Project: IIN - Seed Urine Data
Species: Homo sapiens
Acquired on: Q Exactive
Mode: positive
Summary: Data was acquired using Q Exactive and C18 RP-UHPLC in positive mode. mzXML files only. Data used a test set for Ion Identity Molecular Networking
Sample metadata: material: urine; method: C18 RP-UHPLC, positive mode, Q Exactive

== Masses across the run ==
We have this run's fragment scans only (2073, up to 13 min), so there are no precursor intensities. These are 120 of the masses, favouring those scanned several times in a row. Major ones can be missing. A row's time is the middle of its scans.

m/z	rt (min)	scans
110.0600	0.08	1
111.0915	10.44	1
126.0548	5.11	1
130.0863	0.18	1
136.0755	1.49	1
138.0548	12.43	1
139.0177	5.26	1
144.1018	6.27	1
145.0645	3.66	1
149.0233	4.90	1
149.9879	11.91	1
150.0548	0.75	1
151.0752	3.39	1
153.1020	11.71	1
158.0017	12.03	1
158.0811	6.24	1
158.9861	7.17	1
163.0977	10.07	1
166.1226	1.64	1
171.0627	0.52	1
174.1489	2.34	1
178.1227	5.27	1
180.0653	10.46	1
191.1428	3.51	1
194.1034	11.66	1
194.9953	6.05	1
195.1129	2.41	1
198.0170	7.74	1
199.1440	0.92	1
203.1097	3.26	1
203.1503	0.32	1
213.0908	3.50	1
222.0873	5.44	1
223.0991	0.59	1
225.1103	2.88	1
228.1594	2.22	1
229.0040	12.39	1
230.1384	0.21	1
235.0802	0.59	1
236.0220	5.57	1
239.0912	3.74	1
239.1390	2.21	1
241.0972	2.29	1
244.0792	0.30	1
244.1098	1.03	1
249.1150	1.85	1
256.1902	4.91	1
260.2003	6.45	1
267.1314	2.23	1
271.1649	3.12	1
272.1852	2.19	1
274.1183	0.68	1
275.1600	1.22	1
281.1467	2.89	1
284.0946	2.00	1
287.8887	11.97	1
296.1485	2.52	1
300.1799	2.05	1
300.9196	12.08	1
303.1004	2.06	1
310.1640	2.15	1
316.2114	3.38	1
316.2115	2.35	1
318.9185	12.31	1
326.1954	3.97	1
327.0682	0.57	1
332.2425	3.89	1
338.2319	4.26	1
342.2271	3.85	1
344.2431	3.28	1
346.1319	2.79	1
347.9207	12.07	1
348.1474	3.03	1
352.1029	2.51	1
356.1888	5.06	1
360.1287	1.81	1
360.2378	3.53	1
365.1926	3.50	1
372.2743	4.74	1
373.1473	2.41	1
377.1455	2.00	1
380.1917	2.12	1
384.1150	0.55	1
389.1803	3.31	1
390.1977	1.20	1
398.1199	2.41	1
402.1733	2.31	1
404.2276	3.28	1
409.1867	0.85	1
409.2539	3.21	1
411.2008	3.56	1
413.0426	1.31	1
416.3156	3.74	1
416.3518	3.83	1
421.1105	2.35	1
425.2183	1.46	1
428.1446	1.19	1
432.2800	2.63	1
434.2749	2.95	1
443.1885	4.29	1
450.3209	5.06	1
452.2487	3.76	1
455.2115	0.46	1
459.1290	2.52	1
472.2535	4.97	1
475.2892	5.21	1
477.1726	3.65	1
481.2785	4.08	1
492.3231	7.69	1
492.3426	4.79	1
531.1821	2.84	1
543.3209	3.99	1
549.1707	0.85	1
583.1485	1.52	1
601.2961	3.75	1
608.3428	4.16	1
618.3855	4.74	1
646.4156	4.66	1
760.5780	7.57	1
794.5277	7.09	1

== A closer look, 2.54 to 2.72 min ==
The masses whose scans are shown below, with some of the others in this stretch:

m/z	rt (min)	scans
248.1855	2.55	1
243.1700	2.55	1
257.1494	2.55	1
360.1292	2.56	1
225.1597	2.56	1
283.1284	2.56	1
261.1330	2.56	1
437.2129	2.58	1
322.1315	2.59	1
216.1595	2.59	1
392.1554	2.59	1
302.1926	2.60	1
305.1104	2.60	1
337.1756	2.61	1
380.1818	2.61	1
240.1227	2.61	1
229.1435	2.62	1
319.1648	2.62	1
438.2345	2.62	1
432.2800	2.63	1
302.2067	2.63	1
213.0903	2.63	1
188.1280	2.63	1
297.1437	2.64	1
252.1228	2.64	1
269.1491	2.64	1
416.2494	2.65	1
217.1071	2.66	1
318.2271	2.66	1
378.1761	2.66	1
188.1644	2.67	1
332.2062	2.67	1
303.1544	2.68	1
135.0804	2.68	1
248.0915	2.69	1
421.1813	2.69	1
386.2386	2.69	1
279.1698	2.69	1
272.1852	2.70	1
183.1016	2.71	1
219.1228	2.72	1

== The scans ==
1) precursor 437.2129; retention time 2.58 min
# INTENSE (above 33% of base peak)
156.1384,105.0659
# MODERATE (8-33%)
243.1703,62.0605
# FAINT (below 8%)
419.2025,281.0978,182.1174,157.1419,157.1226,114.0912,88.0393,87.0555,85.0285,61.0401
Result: C18H33N2O10+; most likely C18H32N2O10 as [M+H]+. No structure assigned.
Peak formulas, by exact mass: 419.2025: C18H31N2O9+ (H2O lost); 243.1703: C12H23N2O3+; 156.1384: C9H18NO+; 105.0659: C3H9N2O2+; 62.0605: C2H8NO+

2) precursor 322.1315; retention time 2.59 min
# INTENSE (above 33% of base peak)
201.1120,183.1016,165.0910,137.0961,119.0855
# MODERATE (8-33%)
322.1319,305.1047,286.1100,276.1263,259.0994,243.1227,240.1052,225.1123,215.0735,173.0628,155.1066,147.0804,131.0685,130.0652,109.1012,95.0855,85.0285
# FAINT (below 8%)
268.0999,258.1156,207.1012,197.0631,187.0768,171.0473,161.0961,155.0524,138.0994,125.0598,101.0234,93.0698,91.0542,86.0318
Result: C13H24NO6S+; most likely C13H23NO6S as [M+H]+. No structure assigned.
Ranked candidates for C13H23NO6S [M+H]+: NC(CSC(CCCCCCC(=O)O)CC(=O)O)C(=O)O (in silico) 11%; not listed 89%
Peak formulas, by exact mass: 322.1319: C13H24NO6S+ (precursor); 305.1047: C13H21O6S+ (NH3 lost); 286.1100: C13H20NO4S+ (2 H2O lost); 276.1263: C12H22NO4S+ (CH2O2 lost); 268.0999: C13H18NO3S+ (3 H2O lost); 259.0994: C12H19O4S+ (CH5NO2 lost); 258.1156: C12H20NO3S+ (CH2O2 + H2O lost); 243.1227: C12H19O5+ (CH5NOS lost); 240.1052: C12H18NO2S+; 225.1123: C12H17O4+; 215.0735: C10H15O3S+; 207.1012: C12H15O3+; 201.1120: C10H17O4+; 197.0631: C10H13O2S+; 183.1016: C10H15O3+; 173.0628: C8H13O2S+; 171.0473: C8H11O2S+; 165.0910: C10H13O2+; 161.0961: C11H13O+; 155.1066: C9H15O2+; 155.0524: C8H11OS+; 147.0804: C10H11O+; 137.0961: C9H13O+; 130.0652: C9H8N+; 125.0598: C7H9O2+; 119.0855: C9H11+; 109.1012: C8H13+; 101.0234: C4H5O3+; 95.0855: C7H11+; 93.0698: C7H9+; 91.0542: C7H7+; 85.0285: C4H5O2+

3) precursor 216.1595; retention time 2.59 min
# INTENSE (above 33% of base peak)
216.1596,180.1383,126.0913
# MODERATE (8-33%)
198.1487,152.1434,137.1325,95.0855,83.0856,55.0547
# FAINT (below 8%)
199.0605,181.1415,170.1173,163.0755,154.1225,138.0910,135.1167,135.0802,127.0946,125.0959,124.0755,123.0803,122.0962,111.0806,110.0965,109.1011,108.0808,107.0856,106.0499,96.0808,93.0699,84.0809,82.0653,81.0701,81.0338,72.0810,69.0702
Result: Composition C11H22NO3+; not identified further.
Peak formulas, by exact mass: 216.1596: C11H22NO3+ (precursor); 198.1487: C11H20NO2+ (H2O lost); 180.1383: C11H18NO+ (2 H2O lost); 154.1225: C9H16NO+ (C2H6O2 lost); 152.1434: C10H18N+ (CH2O2 + H2O lost); 137.1325: C10H17+ (CH5NO3 lost); 126.0913: C7H12NO+ (C4H10O2 lost); 107.0856: C8H11+; 95.0855: C7H11+; 83.0856: C6H11+; 82.0653: C5H8N+; 81.0701: C6H9+; 55.0547: C4H7+

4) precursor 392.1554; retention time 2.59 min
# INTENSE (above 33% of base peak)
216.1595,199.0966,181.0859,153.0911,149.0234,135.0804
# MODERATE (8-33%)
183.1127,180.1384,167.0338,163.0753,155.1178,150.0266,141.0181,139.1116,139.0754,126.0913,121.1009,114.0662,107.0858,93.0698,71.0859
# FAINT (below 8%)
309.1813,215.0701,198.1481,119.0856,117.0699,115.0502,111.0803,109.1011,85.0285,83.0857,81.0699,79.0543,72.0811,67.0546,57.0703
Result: Composition C16H26NO10+; not identified further.
Peak formulas, by exact mass: 216.1595: C11H22NO3+; 215.0701: C13H11O3+; 199.0966: C10H15O4+; 198.1481: C11H20NO2+; 181.0859: C10H13O3+; 180.1384: C11H18NO+; 167.0338: C8H7O4+; 163.0753: C10H11O2+; 153.0911: C9H13O2+; 149.0234: C8H5O3+; 141.0181: C6H5O4+; 139.1116: C9H15O+; 139.0754: C8H11O2+; 135.0804: C9H11O+; 121.1009: C9H13+; 119.0856: C9H11+; 117.0699: C9H9+; 111.0803: C7H11O+; 109.1011: C8H13+; 107.0858: C8H11+; 93.0698: C7H9+; 85.0285: C4H5O2+; 83.0857: C6H11+; 81.0699: C6H9+; 79.0543: C6H7+; 71.0859: C5H11+; 67.0546: C5H7+; 57.0703: C4H9+

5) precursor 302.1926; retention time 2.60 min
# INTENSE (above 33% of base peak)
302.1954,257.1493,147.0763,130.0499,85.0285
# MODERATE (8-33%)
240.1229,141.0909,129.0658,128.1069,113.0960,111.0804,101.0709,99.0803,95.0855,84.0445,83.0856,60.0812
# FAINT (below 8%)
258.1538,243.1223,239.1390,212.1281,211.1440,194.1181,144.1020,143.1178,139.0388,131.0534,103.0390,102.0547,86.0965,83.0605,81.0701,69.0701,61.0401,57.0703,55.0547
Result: By mass alone: 101.0709 C4H9N2O+, 99.0803 C6H11O+, 95.0855 C7H11+, 86.0965 C5H12N+, 85.0285 C4H5O2+, 84.0445 C4H6NO+, 83.0856 C6H11+, 83.0605 C4H7N2+, 81.0701 C6H9+, 60.0812 C3H10N+, 55.0547 C4H7+. Possible markers: 85.0285 (the acylcarnitine marker), 84.0445 (glutamate or glutamine fragment).

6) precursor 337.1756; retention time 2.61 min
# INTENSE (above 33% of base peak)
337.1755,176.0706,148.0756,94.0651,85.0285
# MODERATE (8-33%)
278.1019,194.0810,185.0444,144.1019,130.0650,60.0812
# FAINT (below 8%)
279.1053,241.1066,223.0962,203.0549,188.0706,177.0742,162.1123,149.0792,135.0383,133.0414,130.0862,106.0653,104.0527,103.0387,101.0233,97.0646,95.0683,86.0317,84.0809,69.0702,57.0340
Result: C17H25N2O5+; most likely C17H24N2O5 as [M+H]+. No structure assigned.
Ranked candidates for C17H24N2O5 [M+H]+: C[N+](C)(C)CC(CC(=O)[O-])OC(=O)CCC(=O)Nc1ccccc1 (in silico) 22%; not listed 78%
Peak formulas, by exact mass: 337.1755: C17H25N2O5+ (precursor); 278.1019: C14H16NO5+ (C3H9N lost); 194.0810: C10H12NO3+; 185.0444: C8H9O5+; 176.0706: C10H10NO2+; 148.0756: C9H10NO+; 144.1019: C7H14NO2+; 130.0862: C6H12NO2+; 130.0650: C9H8N+; 94.0651: C6H8N+; 85.0285: C4H5O2+; 60.0812: C3H10N+

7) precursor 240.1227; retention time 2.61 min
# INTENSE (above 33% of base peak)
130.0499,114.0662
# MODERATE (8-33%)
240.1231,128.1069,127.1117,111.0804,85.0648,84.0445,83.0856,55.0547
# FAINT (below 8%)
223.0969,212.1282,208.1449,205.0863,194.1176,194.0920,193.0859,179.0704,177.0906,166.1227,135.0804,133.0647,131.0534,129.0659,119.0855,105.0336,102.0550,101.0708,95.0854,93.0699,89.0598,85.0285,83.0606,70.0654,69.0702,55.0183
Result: Composition C12H18NO4+; not identified further. Class: Carboxylic acids and derivatives.
Ranked candidates for C12H19NO5 [M+H-H2O]+: 2-[[(E)-hept-2-enoyl]amino]pentanedioic acid, CCCCC=CC(=O)NC(CCC(=O)O)C(=O)O 33%; not listed 67%
Peak formulas, by exact mass: 240.1231: C12H18NO4+ (precursor); 194.1176: C11H16NO2+ (CH2O2 lost); 166.1227: C10H16NO+ (C2H2O3 lost); 130.0499: C5H8NO3+; 128.1069: C7H14NO+; 127.1117: C8H15O+; 111.0804: C7H11O+; 105.0336: C7H5O+; 85.0648: C5H9O+; 84.0445: C4H6NO+; 83.0856: C6H11+; 55.0547: C4H7+

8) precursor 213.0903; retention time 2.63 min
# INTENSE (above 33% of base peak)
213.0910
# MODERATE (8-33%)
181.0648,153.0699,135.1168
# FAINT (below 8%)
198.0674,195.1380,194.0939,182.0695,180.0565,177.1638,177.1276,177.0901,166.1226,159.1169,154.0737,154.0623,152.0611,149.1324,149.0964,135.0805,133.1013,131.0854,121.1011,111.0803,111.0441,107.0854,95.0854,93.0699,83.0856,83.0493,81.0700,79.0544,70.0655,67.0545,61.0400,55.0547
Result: Losses from the precursor: CH4O to 181.0648, C2H4O2 to 153.0699. By mass alone: 149.0964 C10H13O+, 135.1168 C10H15+, 135.0805 C9H11O+, 133.1013 C10H13+, 121.1011 C9H13+, 111.0803 C7H11O+, 111.0441 C6H7O2+, 107.0854 C8H11+, 95.0854 C7H11+, 93.0699 C7H9+, 83.0856 C6H11+, 81.0700 C6H9+, 79.0544 C6H7+, 70.0655 C4H8N+, 67.0545 C5H7+.

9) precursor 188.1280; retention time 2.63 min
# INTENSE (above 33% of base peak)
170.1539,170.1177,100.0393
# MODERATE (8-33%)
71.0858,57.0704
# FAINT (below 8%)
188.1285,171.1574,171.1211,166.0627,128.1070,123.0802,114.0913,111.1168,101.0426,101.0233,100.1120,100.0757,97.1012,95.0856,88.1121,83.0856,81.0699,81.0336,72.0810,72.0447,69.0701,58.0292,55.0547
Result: C9H18NO3+; most likely C9H17NO3 as [M+H]+. No structure assigned.
Ranked candidates for C9H17NO3 [M+H]+: 4-oxo-4-(pentylamino)butanoic acid, CCCCCNC(=O)CCC(=O)O 16%; not listed 84%
Peak formulas, by exact mass: 188.1285: C9H18NO3+ (precursor); 170.1177: C9H16NO2+ (H2O lost); 128.1070: C7H14NO+ (C2H4O2 lost); 111.1168: C8H15+ (CH3NO3 lost); 100.0393: C4H6NO2+ (C5H12O lost); 88.1121: C5H14N+; 72.0810: C4H10N+; 72.0447: C3H6NO+; 71.0858: C5H11+; 58.0292: C2H4NO+; 57.0704: C4H9+

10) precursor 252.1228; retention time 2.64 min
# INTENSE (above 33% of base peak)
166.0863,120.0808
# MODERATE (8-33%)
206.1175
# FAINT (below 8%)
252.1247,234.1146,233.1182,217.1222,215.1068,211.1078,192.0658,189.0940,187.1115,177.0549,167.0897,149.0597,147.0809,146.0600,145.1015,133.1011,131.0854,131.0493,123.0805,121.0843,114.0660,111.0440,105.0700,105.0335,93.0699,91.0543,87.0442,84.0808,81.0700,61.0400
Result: C13H18NO4+; most likely C13H17NO4 as [M+H]+. No structure assigned. Class: Carboxylic acids and derivatives.
Peak formulas, by exact mass: 252.1247: C13H18NO4+ (precursor); 206.1175: C12H16NO2+ (CH2O2 lost); 166.0863: C9H12NO2+ (C4H6O2 lost); 120.0808: C8H10N+; 87.0442: C4H7O2+

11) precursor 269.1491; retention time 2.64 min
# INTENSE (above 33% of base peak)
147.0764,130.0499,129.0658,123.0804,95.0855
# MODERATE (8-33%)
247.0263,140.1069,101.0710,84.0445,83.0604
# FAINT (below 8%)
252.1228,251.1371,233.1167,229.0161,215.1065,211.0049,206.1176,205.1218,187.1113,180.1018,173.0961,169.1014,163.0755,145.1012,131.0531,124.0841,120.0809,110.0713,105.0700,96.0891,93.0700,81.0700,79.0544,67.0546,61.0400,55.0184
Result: Appears at about the same time as scan 10, and the two masses fit one molecule, C13H17NO4, as [M+H]+ there and [M+NH4]+ here. That would make the ion C13H21N2O4+.
Peak formulas, by exact mass: 252.1228: C13H18NO4+ (NH3 lost); 180.1018: C10H14NO2+ (C3H7NO2 lost); 147.0764: C5H11N2O3+; 140.1069: C8H14NO+; 130.0499: C5H8NO3+; 129.0658: C5H9N2O2+; 123.0804: C8H11O+; 120.0809: C8H10N+; 101.0710: C4H9N2O+; 95.0855: C7H11+; 84.0445: C4H6NO+; 83.0604: C4H7N2+; 81.0700: C6H9+; 67.0546: C5H7+

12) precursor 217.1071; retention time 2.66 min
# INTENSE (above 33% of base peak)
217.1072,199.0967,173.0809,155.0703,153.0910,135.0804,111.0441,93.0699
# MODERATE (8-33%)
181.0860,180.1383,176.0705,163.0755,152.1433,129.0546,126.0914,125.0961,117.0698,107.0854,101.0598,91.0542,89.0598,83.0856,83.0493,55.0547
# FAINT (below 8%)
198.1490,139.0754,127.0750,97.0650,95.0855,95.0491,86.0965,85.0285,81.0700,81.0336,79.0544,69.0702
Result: Tentative composition C10H17O5+.
Peak formulas, by exact mass: 217.1072: C10H17O5+ (precursor); 199.0967: C10H15O4+ (H2O lost); 181.0860: C10H13O3+ (2 H2O lost); 173.0809: C8H13O4+ (C2H4O lost); 163.0755: C10H11O2+ (3 H2O lost); 155.0703: C8H11O3+ (C2H6O2 lost); 153.0910: C9H13O2+ (CH2O2 + H2O lost); 139.0754: C8H11O2+ (C2H6O3 lost); 135.0804: C9H11O+; 129.0546: C6H9O3+ (C4H8O2 lost); 127.0750: C7H11O2+ (C3H6O3 lost); 125.0961: C8H13O+ (C2H4O4 lost); 117.0698: C9H9+; 111.0441: C6H7O2+; 107.0854: C8H11+; 101.0598: C5H9O2+; 97.0650: C6H9O+; 95.0855: C7H11+; 95.0491: C6H7O+; 93.0699: C7H9+; 91.0542: C7H7+; 89.0598: C4H9O2+; 85.0285: C4H5O2+; 83.0856: C6H11+; 83.0493: C5H7O+; 81.0700: C6H9+; 81.0336: C5H5O+; 79.0544: C6H7+; 69.0702: C5H9+; 55.0547: C4H7+

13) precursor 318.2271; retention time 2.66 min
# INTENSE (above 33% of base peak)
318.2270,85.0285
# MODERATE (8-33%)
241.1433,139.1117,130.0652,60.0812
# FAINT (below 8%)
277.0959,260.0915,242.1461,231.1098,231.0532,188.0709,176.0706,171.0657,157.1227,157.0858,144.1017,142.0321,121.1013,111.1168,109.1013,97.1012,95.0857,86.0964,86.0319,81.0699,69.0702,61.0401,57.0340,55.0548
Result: acylcarnitine; CAR 9:0;O; C16H31NO5; [M+H]+.
Peak formulas, by exact mass: 318.2270: C16H32NO5+ (precursor); 241.1433: C13H21O4+; 139.1117: C9H15O+; 130.0652: C9H8N+; 111.1168: C8H15+; 97.1012: C7H13+; 85.0285: C4H5O2+; 69.0702: C5H9+; 60.0812: C3H10N+

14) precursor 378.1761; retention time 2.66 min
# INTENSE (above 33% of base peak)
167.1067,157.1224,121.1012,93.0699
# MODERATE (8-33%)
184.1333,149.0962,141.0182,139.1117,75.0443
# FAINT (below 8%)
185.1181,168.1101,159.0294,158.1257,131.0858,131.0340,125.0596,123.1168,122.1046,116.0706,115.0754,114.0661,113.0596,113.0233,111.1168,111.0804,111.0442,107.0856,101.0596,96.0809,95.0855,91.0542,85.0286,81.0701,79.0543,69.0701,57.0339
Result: C16H28NO9+; most likely C16H24O9 as [M+NH4]+. No structure assigned.
Peak formulas, by exact mass: 184.1333: C10H18NO2+; 167.1067: C10H15O2+; 157.1224: C9H17O2+; 149.0962: C10H13O+; 141.0182: C6H5O4+; 139.1117: C9H15O+; 123.1168: C9H15+; 121.1012: C9H13+; 115.0754: C6H11O2+; 111.1168: C8H15+; 111.0804: C7H11O+; 111.0442: C6H7O2+; 107.0856: C8H11+; 95.0855: C7H11+; 93.0699: C7H9+; 85.0286: C4H5O2+; 81.0701: C6H9+; 75.0443: C3H7O2+; 57.0339: C3H5O+

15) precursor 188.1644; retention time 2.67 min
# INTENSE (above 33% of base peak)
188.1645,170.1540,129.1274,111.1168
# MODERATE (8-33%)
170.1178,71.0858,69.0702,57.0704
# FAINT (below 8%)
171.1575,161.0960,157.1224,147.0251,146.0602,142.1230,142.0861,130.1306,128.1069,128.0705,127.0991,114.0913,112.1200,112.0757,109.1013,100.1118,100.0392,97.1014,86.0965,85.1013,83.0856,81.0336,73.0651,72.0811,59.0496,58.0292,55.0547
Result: C10H22NO2+; most likely C10H21NO2 as [M+H]+. No structure assigned.
Peak formulas, by exact mass: 188.1645: C10H22NO2+ (precursor); 170.1540: C10H20NO+ (H2O lost); 157.1224: C9H17O2+ (CH5N lost); 129.1274: C8H17O+ (C2H5NO lost); 128.1069: C7H14NO+ (C3H8O lost); 111.1168: C8H15+ (C2H7NO2 lost); 85.1013: C6H13+; 71.0858: C5H11+; 69.0702: C5H9+; 58.0292: C2H4NO+; 57.0704: C4H9+

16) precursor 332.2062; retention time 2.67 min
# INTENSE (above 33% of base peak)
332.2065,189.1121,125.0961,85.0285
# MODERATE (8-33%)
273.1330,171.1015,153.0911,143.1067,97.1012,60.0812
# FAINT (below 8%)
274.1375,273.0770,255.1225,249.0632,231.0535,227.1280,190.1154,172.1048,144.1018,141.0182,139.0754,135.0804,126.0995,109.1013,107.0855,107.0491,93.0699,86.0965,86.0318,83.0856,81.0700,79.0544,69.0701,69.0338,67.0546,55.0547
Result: CAR 9:1;O2, C16H29NO6, [M+H]+; acylcarnitine by its class-specific fragments. Only the carbons, unsaturation and extra oxygens of the chain are known.
Peak formulas, by exact mass: 332.2065: C16H30NO6+ (precursor); 273.1330: C13H21O6+ (C3H9N lost); 227.1280: C12H19O4+; 189.1121: C9H17O4+; 171.1015: C9H15O3+; 153.0911: C9H13O2+; 144.1018: C7H14NO2+; 143.1067: C8H15O2+; 139.0754: C8H11O2+; 125.0961: C8H13O+; 109.1013: C8H13+; 107.0855: C8H11+; 97.1012: C7H13+; 85.0285: C4H5O2+; 83.0856: C6H11+; 67.0546: C5H7+; 60.0812: C3H10N+

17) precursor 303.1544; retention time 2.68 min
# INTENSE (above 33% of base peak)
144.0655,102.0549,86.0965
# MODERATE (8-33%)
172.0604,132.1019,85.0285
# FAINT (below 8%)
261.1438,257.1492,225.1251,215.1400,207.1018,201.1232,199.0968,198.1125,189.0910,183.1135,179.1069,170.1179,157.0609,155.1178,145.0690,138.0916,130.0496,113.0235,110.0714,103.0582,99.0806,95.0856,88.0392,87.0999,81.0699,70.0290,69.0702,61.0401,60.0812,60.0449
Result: C13H23N2O6+; most likely C13H22N2O6 as [M+H]+. No structure assigned. Class: Carboxylic acids and derivatives.
Peak formulas, by exact mass: 261.1438: C11H21N2O5+ (C2H2O lost); 201.1232: C9H17N2O3+; 172.0604: C7H10NO4+; 144.0655: C6H10NO3+; 132.1019: C6H14NO2+; 102.0549: C4H8NO2+; 86.0965: C5H12N+; 85.0285: C4H5O2+; 70.0290: C3H4NO+

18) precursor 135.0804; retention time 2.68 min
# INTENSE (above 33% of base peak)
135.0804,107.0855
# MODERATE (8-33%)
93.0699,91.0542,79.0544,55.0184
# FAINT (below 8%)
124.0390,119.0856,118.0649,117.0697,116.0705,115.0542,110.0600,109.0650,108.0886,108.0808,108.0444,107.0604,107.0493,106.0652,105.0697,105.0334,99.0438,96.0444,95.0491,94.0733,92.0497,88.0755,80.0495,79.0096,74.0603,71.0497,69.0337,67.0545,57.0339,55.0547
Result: Composition C9H11O+; not identified further.
Peak formulas, by exact mass: 135.0804: C9H11O+ (precursor); 117.0697: C9H9+ (H2O lost); 107.0855: C8H11+ (CO lost); 107.0493: C7H7O+ (C2H4 lost); 105.0697: C8H9+ (CH2O lost); 105.0334: C7H5O+ (C2H6 lost); 95.0491: C6H7O+ (C3H4 lost); 93.0699: C7H9+ (C2H2O lost); 91.0542: C7H7+ (C2H4O lost); 79.0544: C6H7+ (C3H4O lost); 69.0337: C4H5O+ (C5H6 lost); 67.0545: C5H7+ (C4H4O lost); 57.0339: C3H5O+ (C6H6 lost); 55.0184: C3H3O+ (C6H8 lost)

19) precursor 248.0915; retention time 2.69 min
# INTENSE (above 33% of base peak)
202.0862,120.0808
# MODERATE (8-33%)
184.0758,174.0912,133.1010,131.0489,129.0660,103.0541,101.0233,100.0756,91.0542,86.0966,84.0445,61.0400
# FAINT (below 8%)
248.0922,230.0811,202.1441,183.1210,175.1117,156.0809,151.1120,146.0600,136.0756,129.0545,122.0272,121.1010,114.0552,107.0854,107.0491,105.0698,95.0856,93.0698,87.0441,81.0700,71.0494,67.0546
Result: Composition C13H14NO4+; not identified further.
Ranked candidates: N-succinyl-phenylalanine, O=C(O)CCC(=O)NC(Cc1ccccc1)C(=O)O as [M+H-H2O]+ 9%; O=CC=CC(=O)NC(Cc1ccccc1)C(=O)O as [M+H]+ (in silico) 7%; 2-(2,5-dihydroxypyrrol-1-yl)-3-phenylpropanoic acid, O=C(O)C(Cc1ccccc1)n1c(O)ccc1O as [M+H]+ 3%; not listed 81%
Peak formulas, by exact mass: 248.0922: C13H14NO4+ (precursor); 230.0811: C13H12NO3+ (H2O lost); 202.0862: C12H12NO2+ (CH2O2 lost); 184.0758: C12H10NO+ (CH2O2 + H2O lost); 174.0912: C11H12NO+ (C2H2O3 lost); 156.0809: C11H10N+ (C2H4O4 lost); 146.0600: C9H8NO+; 136.0756: C8H10NO+; 133.1010: C10H13+; 131.0489: C9H7O+; 129.0545: C6H9O3+; 120.0808: C8H10N+; 114.0552: C5H8NO2+; 107.0854: C8H11+; 107.0491: C7H7O+; 105.0698: C8H9+; 103.0541: C8H7+; 101.0233: C4H5O3+; 100.0756: C5H10NO+; 95.0856: C7H11+; 93.0698: C7H9+; 91.0542: C7H7+; 87.0441: C4H7O2+; 84.0445: C4H6NO+; 81.0700: C6H9+; 71.0494: C4H7O+; 67.0546: C5H7+

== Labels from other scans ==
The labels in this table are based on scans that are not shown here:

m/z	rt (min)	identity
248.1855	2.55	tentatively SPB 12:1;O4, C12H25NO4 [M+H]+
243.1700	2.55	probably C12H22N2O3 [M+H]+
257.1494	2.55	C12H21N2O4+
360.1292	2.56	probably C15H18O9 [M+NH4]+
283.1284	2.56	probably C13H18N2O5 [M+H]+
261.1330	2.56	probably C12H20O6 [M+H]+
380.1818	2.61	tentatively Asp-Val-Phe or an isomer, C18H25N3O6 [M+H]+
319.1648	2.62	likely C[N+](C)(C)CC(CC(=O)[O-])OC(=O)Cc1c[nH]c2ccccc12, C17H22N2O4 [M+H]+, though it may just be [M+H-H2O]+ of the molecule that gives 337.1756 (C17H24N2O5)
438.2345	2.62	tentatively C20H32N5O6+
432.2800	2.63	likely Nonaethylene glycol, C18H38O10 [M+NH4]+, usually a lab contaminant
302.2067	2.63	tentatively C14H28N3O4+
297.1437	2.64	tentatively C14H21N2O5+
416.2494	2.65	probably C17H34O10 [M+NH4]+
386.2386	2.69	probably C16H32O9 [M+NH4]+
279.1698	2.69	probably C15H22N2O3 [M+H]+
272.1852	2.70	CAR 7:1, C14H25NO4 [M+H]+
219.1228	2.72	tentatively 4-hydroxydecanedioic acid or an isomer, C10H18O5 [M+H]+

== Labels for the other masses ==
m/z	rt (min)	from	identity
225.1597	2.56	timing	probably [M+H-H2O]+ of the molecule that gives 243.1700 (C12H22N2O3)
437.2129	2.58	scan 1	probably C18H32N2O10 [M+H]+
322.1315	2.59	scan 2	probably C13H23NO6S [M+H]+
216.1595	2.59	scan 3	C11H22NO3+
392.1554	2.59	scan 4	C16H26NO10+
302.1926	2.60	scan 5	unassigned
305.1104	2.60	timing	probably [M+Na]+ of the molecule that gives 283.1284 (C13H18N2O5)
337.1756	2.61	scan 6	probably C17H24N2O5 [M+H]+
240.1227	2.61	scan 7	C12H18NO4+
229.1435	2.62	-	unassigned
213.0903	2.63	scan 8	unassigned
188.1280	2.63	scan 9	probably C9H17NO3 [M+H]+
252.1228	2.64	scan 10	probably C13H17NO4 [M+H]+
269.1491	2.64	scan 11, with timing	probably [M+NH4]+ of the molecule that gives 252.1228 (C13H17NO4)
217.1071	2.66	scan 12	tentatively C10H17O5+
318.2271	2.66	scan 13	CAR 9:0;O, C16H31NO5 [M+H]+
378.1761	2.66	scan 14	probably C16H24O9 [M+NH4]+
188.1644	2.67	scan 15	probably C10H21NO2 [M+H]+
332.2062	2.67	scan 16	CAR 9:1;O2, C16H29NO6 [M+H]+
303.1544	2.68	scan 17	probably C13H22N2O6 [M+H]+
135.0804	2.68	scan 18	C9H11O+
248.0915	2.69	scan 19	C13H14NO4+
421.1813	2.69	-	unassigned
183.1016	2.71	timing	probably [M+H-2H2O]+ of the molecule that gives 219.1228 (tentatively 4-hydroxydecanedioic acid or an isomer)

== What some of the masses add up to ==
- At 2.55 min, 2 masses probably come from one molecule, C12H22N2O3: 243.1700 [M+H]+ and 225.1597 [M+H-H2O]+.
- At 2.56 min, 2 masses probably come from one molecule, C13H18N2O5: 283.1284 [M+H]+ and 305.1104 [M+Na]+.
- At 2.64 min, 2 masses probably come from one molecule, C13H17NO4: 252.1228 [M+H]+ and 269.1491 [M+NH4]+.
- At 2.72 min, 2 masses probably come from one molecule, tentatively 4-hydroxydecanedioic acid or an isomer (C10H18O5): 219.1228 [M+H]+ and 183.1016 [M+H-2H2O]+.